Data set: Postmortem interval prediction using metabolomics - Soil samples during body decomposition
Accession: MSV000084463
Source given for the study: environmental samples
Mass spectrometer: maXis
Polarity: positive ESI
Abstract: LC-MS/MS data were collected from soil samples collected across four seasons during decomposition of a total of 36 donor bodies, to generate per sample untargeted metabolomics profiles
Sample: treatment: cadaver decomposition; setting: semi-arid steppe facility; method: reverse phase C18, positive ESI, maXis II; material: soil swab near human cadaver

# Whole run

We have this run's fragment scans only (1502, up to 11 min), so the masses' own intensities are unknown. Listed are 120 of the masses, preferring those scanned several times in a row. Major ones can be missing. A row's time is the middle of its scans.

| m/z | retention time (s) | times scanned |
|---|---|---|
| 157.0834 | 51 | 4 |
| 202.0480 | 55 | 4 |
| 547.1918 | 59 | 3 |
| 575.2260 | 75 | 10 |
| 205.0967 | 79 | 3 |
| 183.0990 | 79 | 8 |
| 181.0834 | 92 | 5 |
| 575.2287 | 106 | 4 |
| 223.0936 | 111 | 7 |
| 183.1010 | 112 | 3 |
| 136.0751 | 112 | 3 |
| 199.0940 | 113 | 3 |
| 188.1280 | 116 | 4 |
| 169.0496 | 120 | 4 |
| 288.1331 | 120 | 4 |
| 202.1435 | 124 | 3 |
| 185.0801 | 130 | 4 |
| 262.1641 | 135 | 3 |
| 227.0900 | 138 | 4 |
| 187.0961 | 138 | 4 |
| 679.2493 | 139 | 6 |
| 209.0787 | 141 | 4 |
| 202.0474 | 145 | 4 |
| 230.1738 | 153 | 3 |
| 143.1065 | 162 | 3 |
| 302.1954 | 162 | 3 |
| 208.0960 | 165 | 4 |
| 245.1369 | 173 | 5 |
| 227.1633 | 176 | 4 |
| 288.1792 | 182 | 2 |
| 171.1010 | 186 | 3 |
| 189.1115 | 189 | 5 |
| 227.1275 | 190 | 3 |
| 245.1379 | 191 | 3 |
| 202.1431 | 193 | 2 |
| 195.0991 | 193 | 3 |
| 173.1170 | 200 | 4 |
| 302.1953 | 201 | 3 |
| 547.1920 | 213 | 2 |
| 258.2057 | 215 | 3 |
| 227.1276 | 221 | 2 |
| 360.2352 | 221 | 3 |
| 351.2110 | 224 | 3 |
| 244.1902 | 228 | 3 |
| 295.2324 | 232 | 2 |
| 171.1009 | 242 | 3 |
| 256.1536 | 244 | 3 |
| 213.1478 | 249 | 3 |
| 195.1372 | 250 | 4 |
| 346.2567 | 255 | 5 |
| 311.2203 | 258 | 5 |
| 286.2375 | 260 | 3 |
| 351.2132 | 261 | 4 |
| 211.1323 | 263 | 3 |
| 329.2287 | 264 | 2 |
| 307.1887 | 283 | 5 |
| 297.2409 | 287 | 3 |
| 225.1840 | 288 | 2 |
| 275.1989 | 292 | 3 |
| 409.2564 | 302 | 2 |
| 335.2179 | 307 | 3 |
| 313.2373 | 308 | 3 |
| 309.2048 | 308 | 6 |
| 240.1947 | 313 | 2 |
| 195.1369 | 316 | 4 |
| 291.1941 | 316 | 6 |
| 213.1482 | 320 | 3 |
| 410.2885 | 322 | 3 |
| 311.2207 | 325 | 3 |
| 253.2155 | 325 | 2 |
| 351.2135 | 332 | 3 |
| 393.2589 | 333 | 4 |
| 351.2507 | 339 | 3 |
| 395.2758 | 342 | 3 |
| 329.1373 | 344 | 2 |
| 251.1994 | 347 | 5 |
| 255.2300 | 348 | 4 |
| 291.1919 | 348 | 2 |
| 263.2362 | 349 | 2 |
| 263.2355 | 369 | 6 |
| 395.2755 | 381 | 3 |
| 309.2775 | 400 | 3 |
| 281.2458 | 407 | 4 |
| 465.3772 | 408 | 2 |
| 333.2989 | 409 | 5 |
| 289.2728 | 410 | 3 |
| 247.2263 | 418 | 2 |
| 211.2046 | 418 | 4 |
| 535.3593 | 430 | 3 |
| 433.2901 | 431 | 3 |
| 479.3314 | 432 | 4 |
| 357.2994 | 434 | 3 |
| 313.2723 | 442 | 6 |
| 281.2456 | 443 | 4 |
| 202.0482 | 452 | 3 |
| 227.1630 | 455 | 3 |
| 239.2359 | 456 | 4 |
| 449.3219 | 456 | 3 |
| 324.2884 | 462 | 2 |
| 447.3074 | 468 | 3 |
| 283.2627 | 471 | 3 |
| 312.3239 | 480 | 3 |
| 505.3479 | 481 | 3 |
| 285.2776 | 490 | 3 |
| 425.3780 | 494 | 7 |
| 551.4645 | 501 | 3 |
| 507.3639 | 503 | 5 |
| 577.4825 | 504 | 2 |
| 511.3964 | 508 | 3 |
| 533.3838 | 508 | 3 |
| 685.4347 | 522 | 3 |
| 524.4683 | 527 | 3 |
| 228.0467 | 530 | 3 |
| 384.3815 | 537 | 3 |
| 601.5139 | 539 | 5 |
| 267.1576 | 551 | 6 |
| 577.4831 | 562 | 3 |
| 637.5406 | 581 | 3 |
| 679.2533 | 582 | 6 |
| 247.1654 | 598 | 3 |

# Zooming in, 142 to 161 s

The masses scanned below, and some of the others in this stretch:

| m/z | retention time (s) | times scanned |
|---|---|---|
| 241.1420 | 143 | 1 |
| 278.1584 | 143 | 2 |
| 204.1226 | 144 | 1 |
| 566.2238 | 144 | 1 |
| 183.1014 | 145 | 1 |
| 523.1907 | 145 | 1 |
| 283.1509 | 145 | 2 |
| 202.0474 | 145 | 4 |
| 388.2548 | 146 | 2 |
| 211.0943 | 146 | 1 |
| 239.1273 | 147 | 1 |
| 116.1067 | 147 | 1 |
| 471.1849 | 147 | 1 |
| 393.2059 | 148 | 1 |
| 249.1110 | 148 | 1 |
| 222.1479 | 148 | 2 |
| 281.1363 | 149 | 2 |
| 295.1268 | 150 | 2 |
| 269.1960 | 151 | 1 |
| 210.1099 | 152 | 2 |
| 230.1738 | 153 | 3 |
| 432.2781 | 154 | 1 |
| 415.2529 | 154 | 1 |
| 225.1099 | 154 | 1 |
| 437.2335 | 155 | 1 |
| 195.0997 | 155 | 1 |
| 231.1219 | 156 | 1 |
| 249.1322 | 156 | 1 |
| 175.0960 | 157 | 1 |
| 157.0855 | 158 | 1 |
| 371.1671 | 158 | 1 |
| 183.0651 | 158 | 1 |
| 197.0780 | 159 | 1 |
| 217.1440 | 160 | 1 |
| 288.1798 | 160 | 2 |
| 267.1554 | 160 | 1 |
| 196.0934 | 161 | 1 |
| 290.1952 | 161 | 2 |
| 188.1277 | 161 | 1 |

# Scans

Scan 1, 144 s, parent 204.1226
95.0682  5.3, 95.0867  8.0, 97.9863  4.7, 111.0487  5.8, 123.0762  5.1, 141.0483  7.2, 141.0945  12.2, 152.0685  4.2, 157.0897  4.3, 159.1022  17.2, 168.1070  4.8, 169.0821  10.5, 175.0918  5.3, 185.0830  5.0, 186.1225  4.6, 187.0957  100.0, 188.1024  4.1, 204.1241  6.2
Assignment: Best ion formula, uncertain: C9H18NO4+.
Peak assignments:
- m/z 204.1241 C9H18NO4+ (precursor)
- m/z 187.0957 C9H15O4+
- m/z 159.1022 C8H15O3+
- m/z 95.0867 C7H11+

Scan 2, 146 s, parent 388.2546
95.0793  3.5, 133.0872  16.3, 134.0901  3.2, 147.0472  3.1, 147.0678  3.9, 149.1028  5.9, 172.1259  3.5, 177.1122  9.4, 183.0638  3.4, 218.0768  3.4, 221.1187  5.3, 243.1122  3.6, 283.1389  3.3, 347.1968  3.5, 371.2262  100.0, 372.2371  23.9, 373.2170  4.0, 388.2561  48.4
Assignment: Likely Octaethylene glycol, OCCOCCOCCOCCOCCOCCOCCOCCO (C16H34O9, [M+NH4]+). Likely class: Organooxygen compounds. A better scan would help confirm this.
Possible structures for C16H34O9 [M+NH4]+ (probability):
- Octaethylene glycol, OCCOCCOCCOCCOCCOCCOCCOCCO (81%)
- other (19%)
Peak assignments:
- m/z 388.2561 C16H38NO9+ (precursor)
- m/z 371.2262 C16H35O9+
- m/z 177.1122 C8H17O4+
- m/z 133.0872 C6H13O3+

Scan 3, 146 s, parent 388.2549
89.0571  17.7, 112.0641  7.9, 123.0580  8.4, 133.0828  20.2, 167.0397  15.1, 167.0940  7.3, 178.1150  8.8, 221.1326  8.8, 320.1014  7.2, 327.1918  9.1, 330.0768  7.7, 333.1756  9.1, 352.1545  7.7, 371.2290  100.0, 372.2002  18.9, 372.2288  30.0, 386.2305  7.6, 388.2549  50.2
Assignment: Best ion formula, uncertain: C16H38NO9+. A better scan would help confirm this.

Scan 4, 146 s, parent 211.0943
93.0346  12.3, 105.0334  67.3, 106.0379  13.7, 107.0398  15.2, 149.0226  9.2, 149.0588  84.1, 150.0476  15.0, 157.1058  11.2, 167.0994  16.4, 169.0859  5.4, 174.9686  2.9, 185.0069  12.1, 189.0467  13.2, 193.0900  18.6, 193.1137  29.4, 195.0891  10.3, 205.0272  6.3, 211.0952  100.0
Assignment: Likely 2-(2-Hydroxyethoxy)ethyl benzoate, O=C(OCCOCCO)c1ccccc1 (C11H14O4, [M+H]+). Likely class: Benzene and substituted derivatives. A better scan would help confirm this.
Possible structures for C11H14O4 [M+H]+ (probability):
- 2-(2-Hydroxyethoxy)ethyl benzoate, O=C(OCCOCCO)c1ccccc1 (71%)
- other (29%)
Peak assignments:
- m/z 211.0952 C11H15O4+ (precursor)
- m/z 169.0859 C9H13O3+
- m/z 149.0588 C9H9O2+
- m/z 149.0226 C8H5O3+
- m/z 105.0334 C7H5O+ benzoyl
- m/z 93.0346 C6H5O+

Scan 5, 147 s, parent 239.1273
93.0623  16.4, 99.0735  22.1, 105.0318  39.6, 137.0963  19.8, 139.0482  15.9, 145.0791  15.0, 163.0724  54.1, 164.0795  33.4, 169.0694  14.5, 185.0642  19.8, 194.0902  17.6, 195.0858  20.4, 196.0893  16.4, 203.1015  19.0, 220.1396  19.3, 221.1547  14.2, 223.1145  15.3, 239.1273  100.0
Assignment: Best ion formula, uncertain: C13H19O4+. A better scan would help confirm this. Some main peaks are unassigned, so the spectrum may be mixed.

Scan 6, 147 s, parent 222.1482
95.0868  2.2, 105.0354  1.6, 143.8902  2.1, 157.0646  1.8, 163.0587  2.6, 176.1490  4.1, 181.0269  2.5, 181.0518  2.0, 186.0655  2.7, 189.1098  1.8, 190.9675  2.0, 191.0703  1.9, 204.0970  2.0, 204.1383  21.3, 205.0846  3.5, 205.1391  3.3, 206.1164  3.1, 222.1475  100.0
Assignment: Losses from the precursor: H2O to 204.1383. By mass alone: 95.0868 C7H11+. Ranked ion formulas (unconfirmed): C13H20NO2+ 0.48. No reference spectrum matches.

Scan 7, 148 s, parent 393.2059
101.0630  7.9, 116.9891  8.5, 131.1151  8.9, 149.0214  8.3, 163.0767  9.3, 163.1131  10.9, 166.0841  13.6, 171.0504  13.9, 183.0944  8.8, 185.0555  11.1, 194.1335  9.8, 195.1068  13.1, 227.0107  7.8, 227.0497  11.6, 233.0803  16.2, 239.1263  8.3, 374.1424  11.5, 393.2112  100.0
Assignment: Best ion formula, uncertain: C16H34NaO9+. This ion alone may not settle the call.

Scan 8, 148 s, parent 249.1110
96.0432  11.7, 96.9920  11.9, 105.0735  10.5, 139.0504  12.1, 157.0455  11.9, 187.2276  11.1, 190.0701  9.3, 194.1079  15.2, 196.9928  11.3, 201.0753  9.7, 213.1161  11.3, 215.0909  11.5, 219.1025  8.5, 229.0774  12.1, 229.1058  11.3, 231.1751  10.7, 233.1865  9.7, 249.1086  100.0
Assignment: Losses from the precursor: HF to 229.1058, CH2O to 219.1025. No formula scored well. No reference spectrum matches.

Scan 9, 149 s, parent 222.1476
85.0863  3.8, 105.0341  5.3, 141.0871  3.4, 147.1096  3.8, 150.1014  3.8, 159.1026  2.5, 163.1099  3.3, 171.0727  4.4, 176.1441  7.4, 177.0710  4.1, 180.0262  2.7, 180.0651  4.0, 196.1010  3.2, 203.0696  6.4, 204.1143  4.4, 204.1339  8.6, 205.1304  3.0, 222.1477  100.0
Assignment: Best ion formula, uncertain: C13H20NO2+. The call may need more than this one scan.

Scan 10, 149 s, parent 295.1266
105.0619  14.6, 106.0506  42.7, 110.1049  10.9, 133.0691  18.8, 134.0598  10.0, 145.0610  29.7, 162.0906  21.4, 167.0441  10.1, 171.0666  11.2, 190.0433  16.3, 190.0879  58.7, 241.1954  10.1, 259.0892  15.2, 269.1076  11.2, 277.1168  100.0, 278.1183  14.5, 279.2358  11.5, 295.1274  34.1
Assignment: Best ion formula, uncertain: C14H19N2O5+.
Possible structures for C14H18N2O5 [M+H]+ (probability):
- O=C(CCc1ccccc1)NCC(=O)NC(CO)C(=O)O (in silico) (11%)
- other (89%)
Peak assignments:
- m/z 295.1274 C14H19N2O5+ (precursor)
- m/z 277.1168 C14H17N2O4+
- m/z 190.0879 C11H12NO2+
- m/z 171.0666 C8H11O4+
- m/z 167.0441 C7H7N2O3+
- m/z 162.0906 C10H12NO+
- m/z 145.0610 C5H9N2O3+
- m/z 134.0598 C8H8NO+
- m/z 106.0506 C3H8NO3+

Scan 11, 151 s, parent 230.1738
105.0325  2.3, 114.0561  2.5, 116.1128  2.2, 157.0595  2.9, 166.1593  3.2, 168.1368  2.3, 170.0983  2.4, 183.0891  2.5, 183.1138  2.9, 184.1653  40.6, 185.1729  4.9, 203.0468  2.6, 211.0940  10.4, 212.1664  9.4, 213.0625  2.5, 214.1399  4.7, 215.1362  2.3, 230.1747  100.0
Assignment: Ion C12H24NO3+, likely [M+H]+ of C12H23NO3; structure open.

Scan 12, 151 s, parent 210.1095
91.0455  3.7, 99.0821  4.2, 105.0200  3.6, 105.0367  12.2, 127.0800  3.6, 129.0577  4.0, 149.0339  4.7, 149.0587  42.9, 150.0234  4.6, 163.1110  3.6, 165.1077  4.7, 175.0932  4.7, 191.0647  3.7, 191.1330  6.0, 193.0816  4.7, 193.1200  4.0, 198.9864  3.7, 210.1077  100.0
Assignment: Ion C9H17NNaO3+, likely [M+Na]+ of C9H17NO3; structure open. This ion alone may not settle the call.
Peak assignments:
- m/z 210.1077 C9H17NNaO3+ (precursor)
- m/z 193.0816 C9H14NaO3+
- m/z 149.0587 C7H10NaO2+
- m/z 99.0821 C6H11O+

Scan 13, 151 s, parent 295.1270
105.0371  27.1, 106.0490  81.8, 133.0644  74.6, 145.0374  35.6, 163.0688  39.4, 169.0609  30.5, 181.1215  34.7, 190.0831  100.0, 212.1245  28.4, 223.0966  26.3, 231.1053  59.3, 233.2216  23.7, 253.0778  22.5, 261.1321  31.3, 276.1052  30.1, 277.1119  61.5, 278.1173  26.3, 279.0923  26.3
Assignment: By mass alone: 106.0490 C3H8NO3+. No formula scored well. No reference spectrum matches.

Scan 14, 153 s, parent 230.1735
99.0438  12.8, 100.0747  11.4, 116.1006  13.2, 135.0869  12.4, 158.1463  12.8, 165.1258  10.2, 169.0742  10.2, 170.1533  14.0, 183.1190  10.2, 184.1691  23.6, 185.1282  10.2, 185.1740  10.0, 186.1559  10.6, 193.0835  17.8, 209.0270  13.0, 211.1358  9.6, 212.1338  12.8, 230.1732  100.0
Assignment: Best ion formula, uncertain: C12H24NO3+.

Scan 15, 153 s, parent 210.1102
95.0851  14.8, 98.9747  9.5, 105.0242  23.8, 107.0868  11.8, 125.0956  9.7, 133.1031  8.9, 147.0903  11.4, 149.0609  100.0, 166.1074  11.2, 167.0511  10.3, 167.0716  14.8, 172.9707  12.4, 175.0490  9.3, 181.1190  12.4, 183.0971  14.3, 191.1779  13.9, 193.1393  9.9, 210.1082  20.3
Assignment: Best ion formula, uncertain: C9H17NNaO3+. This ion alone may not settle the call. Some main peaks are unassigned, so the spectrum may be mixed.

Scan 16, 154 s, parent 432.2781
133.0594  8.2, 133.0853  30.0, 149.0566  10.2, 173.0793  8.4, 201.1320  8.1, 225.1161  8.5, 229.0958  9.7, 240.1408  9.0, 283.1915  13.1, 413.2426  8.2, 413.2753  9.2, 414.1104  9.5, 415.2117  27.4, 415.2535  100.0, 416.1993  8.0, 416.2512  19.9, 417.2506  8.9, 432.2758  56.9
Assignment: Likely Nonaethylene glycol, OCCOCCOCCOCCOCCOCCOCCOCCOCCO (C18H38O10, [M+NH4]+). Likely class: Organooxygen compounds. A better scan would help confirm this.
Possible structures for C18H38O10 [M+NH4]+ (probability):
- Nonaethylene glycol, OCCOCCOCCOCCOCCOCCOCCOCCOCCO (78%)
- other (22%)
Peak assignments:
- m/z 432.2758 C18H42NO10+ (precursor)
- m/z 416.2512 C17H38NO10+
- m/z 415.2535 C18H39O10+
- m/z 283.1915 C16H27O4+
- m/z 173.0793 C8H13O4+
- m/z 133.0853 C6H13O3+

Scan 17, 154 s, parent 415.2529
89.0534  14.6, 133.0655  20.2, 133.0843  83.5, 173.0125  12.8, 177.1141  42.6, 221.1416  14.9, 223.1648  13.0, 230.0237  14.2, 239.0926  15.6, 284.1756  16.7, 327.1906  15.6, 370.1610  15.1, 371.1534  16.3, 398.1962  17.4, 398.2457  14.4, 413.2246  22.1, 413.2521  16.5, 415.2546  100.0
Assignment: Elutes with scan 16, and together they fit one molecule, C18H38O10, as [M+NH4]+ there and [M+H]+ here. That would make the ion C18H39O10+.

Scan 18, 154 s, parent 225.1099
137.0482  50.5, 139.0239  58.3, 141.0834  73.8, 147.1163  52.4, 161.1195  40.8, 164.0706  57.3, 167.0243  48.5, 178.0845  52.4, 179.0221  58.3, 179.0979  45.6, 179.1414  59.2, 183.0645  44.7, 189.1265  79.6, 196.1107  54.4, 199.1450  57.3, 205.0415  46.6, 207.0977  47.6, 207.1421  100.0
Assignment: Losses from the precursor: C3H6 to 183.0645. No formula scored well. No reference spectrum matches.

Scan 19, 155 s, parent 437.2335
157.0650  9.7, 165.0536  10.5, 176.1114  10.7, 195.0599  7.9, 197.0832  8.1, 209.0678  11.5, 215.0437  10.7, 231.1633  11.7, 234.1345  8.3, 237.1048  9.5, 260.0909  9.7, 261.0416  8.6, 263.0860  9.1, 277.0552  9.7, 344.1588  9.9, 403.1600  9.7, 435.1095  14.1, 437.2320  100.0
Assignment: Elutes with scan 16, and together they fit one molecule, C18H38O10, as [M+NH4]+ there and [M+Na]+ here. That would make the ion C18H38NaO10+.

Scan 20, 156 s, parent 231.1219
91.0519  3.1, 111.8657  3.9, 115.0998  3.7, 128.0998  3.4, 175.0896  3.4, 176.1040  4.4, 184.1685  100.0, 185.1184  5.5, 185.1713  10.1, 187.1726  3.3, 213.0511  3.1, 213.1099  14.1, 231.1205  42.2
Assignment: Best ion formula, uncertain: C11H19O5+. A better scan would help confirm this.

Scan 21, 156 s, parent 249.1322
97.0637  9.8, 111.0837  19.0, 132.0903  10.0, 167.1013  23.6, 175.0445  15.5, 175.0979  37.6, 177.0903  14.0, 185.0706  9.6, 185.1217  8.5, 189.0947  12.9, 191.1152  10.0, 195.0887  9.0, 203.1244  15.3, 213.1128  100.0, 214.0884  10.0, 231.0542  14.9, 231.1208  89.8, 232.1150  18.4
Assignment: A weak lead: MG 8:1;O2, C11H20O6, [M+H]+. A better scan would help confirm this.
Peak assignments:
- m/z 231.1208 C11H19O5+
- m/z 213.1128 C11H17O4+
- m/z 177.0903 C11H13O2+
- m/z 175.0979 C8H15O4+
- m/z 97.0637 C6H9O+

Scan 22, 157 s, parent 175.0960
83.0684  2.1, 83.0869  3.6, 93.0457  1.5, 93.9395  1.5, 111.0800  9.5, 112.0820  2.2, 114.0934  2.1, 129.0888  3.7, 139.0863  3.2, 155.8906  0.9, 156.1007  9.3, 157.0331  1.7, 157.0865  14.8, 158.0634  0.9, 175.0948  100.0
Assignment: Ion C8H15O4+, likely [M+H]+ of C8H14O4; structure open.
Peak assignments:
- m/z 175.0948 C8H15O4+ (precursor)
- m/z 157.0865 C8H13O3+
- m/z 111.0800 C7H11O+
- m/z 83.0869 C6H11+

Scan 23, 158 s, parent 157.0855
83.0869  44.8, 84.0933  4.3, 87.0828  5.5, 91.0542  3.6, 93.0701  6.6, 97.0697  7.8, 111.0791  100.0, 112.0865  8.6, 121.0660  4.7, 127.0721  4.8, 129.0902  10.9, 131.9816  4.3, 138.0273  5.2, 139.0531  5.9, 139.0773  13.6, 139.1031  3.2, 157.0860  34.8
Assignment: Appears at about the same time as scan 22, and the two masses fit one molecule, C8H14O4, as [M+H]+ there and [M+H-H2O]+ here. So this ion is probably C8H13O3+.
Peak assignments:
- m/z 157.0860 C8H13O3+ (precursor)
- m/z 129.0902 C7H13O2+
- m/z 121.0660 C8H9O+
- m/z 111.0791 C7H11O+
- m/z 93.0701 C7H9+
- m/z 83.0869 C6H11+

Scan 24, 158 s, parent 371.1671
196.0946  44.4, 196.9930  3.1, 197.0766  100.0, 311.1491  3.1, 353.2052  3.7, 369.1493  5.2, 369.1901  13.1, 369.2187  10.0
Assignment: Appears at about the same time as scan 22, and together they fit one molecule, C8H14O4, as [M+H]+ there and [2M+Na]+ here. Tentatively Suberic acid, O=C(O)CCCCCCC(=O)O (C8H14O4, [2M+Na]+). This ion alone may not settle the call.
Peak assignments:
- m/z 197.0766 C8H14NaO4+

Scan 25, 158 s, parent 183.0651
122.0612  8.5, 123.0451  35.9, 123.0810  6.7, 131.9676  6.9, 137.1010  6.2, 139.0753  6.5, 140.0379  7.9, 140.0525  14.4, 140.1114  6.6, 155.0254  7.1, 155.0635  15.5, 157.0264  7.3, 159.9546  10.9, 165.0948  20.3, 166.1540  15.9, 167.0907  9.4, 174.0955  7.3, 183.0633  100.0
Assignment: Best ion formula, uncertain: C9H11O4+.

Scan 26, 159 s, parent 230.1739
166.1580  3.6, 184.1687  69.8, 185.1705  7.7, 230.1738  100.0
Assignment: Ion C12H24NO3+, likely [M+H]+ of C12H23NO3; structure open. Likely class: Carboxylic acids and derivatives.
Peak assignments:
- m/z 230.1738 C12H24NO3+ (precursor)
- m/z 184.1687 C11H22NO+
- m/z 166.1580 C11H20N+

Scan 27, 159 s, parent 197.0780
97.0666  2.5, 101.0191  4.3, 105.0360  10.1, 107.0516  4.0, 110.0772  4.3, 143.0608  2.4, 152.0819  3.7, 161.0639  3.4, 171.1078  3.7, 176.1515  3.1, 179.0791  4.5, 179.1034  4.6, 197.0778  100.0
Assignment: Appears at about the same time as scan 24, and together they fit one molecule, C8H14O4, as [2M+Na]+ there and [M+Na]+ here. That would make the ion C8H14NaO4+.

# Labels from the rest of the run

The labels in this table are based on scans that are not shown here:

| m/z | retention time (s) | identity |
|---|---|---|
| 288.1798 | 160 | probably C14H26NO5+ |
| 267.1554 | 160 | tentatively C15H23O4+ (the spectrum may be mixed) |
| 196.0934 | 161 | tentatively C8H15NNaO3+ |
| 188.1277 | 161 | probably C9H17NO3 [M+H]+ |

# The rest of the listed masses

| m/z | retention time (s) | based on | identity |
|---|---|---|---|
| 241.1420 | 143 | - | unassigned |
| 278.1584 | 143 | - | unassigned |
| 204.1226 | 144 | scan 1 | tentatively C9H18NO4+ |
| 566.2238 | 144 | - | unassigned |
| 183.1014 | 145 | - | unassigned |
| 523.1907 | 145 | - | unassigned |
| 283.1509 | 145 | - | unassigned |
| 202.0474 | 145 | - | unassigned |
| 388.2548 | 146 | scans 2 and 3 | likely Octaethylene glycol, C16H34O9 [M+NH4]+, usually a lab contaminant |
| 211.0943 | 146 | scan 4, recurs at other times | likely 2-(2-Hydroxyethoxy)ethyl benzoate, C11H14O4 [M+H]+, usually a lab contaminant (perhaps background, or a peak's tail) |
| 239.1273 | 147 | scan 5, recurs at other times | tentatively C13H19O4+ (the spectrum may be mixed) (perhaps background, or a peak's tail) |
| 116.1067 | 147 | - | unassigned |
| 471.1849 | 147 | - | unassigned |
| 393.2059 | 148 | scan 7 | tentatively C16H34NaO9+ |
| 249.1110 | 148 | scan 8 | unassigned |
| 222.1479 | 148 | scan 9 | tentatively C13H20NO2+ |
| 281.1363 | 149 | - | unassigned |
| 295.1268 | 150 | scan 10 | tentatively C14H19N2O5+ |
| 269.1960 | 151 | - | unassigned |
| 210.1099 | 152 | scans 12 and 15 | probably C9H17NO3 [M+Na]+ |
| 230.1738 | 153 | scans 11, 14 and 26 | probably C12H23NO3 [M+H]+ |
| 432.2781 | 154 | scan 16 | likely Nonaethylene glycol, C18H38O10 [M+NH4]+, usually a lab contaminant |
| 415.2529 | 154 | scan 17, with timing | probably [M+H]+ of the molecule that gives 432.2781 (likely Nonaethylene glycol), usually a lab contaminant |
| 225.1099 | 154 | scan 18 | unassigned |
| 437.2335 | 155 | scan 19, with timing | probably [M+Na]+ of the molecule that gives 432.2781 (likely Nonaethylene glycol), usually a lab contaminant |
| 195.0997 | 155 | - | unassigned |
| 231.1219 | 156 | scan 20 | tentatively C11H19O5+ |
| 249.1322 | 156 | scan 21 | tentatively MG 8:1;O2, C11H20O6 [M+H]+ |
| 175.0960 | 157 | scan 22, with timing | probably [M+H]+ of the molecule that gives 371.1671 (tentatively Suberic acid) |
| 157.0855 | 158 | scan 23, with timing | probably [M+H-H2O]+ of the molecule that gives 371.1671 (tentatively Suberic acid) |
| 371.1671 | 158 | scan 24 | tentatively Suberic acid, C8H14O4 [2M+Na]+ |
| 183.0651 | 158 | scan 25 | tentatively C9H11O4+ |
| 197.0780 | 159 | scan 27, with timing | probably [M+Na]+ of the molecule that gives 371.1671 (tentatively Suberic acid) |
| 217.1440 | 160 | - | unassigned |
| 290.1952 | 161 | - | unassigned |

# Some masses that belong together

- At 154 s, 3 masses probably come from one molecule, likely Nonaethylene glycol (C18H38O10), usually a lab contaminant: 432.2781 [M+NH4]+, 415.2529 [M+H]+ and 437.2335 [M+Na]+.
- At 158 s, 4 masses probably come from one molecule, tentatively Suberic acid (C8H14O4): 371.1671 [2M+Na]+, 175.0960 [M+H]+, 197.0780 [M+Na]+ and 157.0855 [M+H-H2O]+.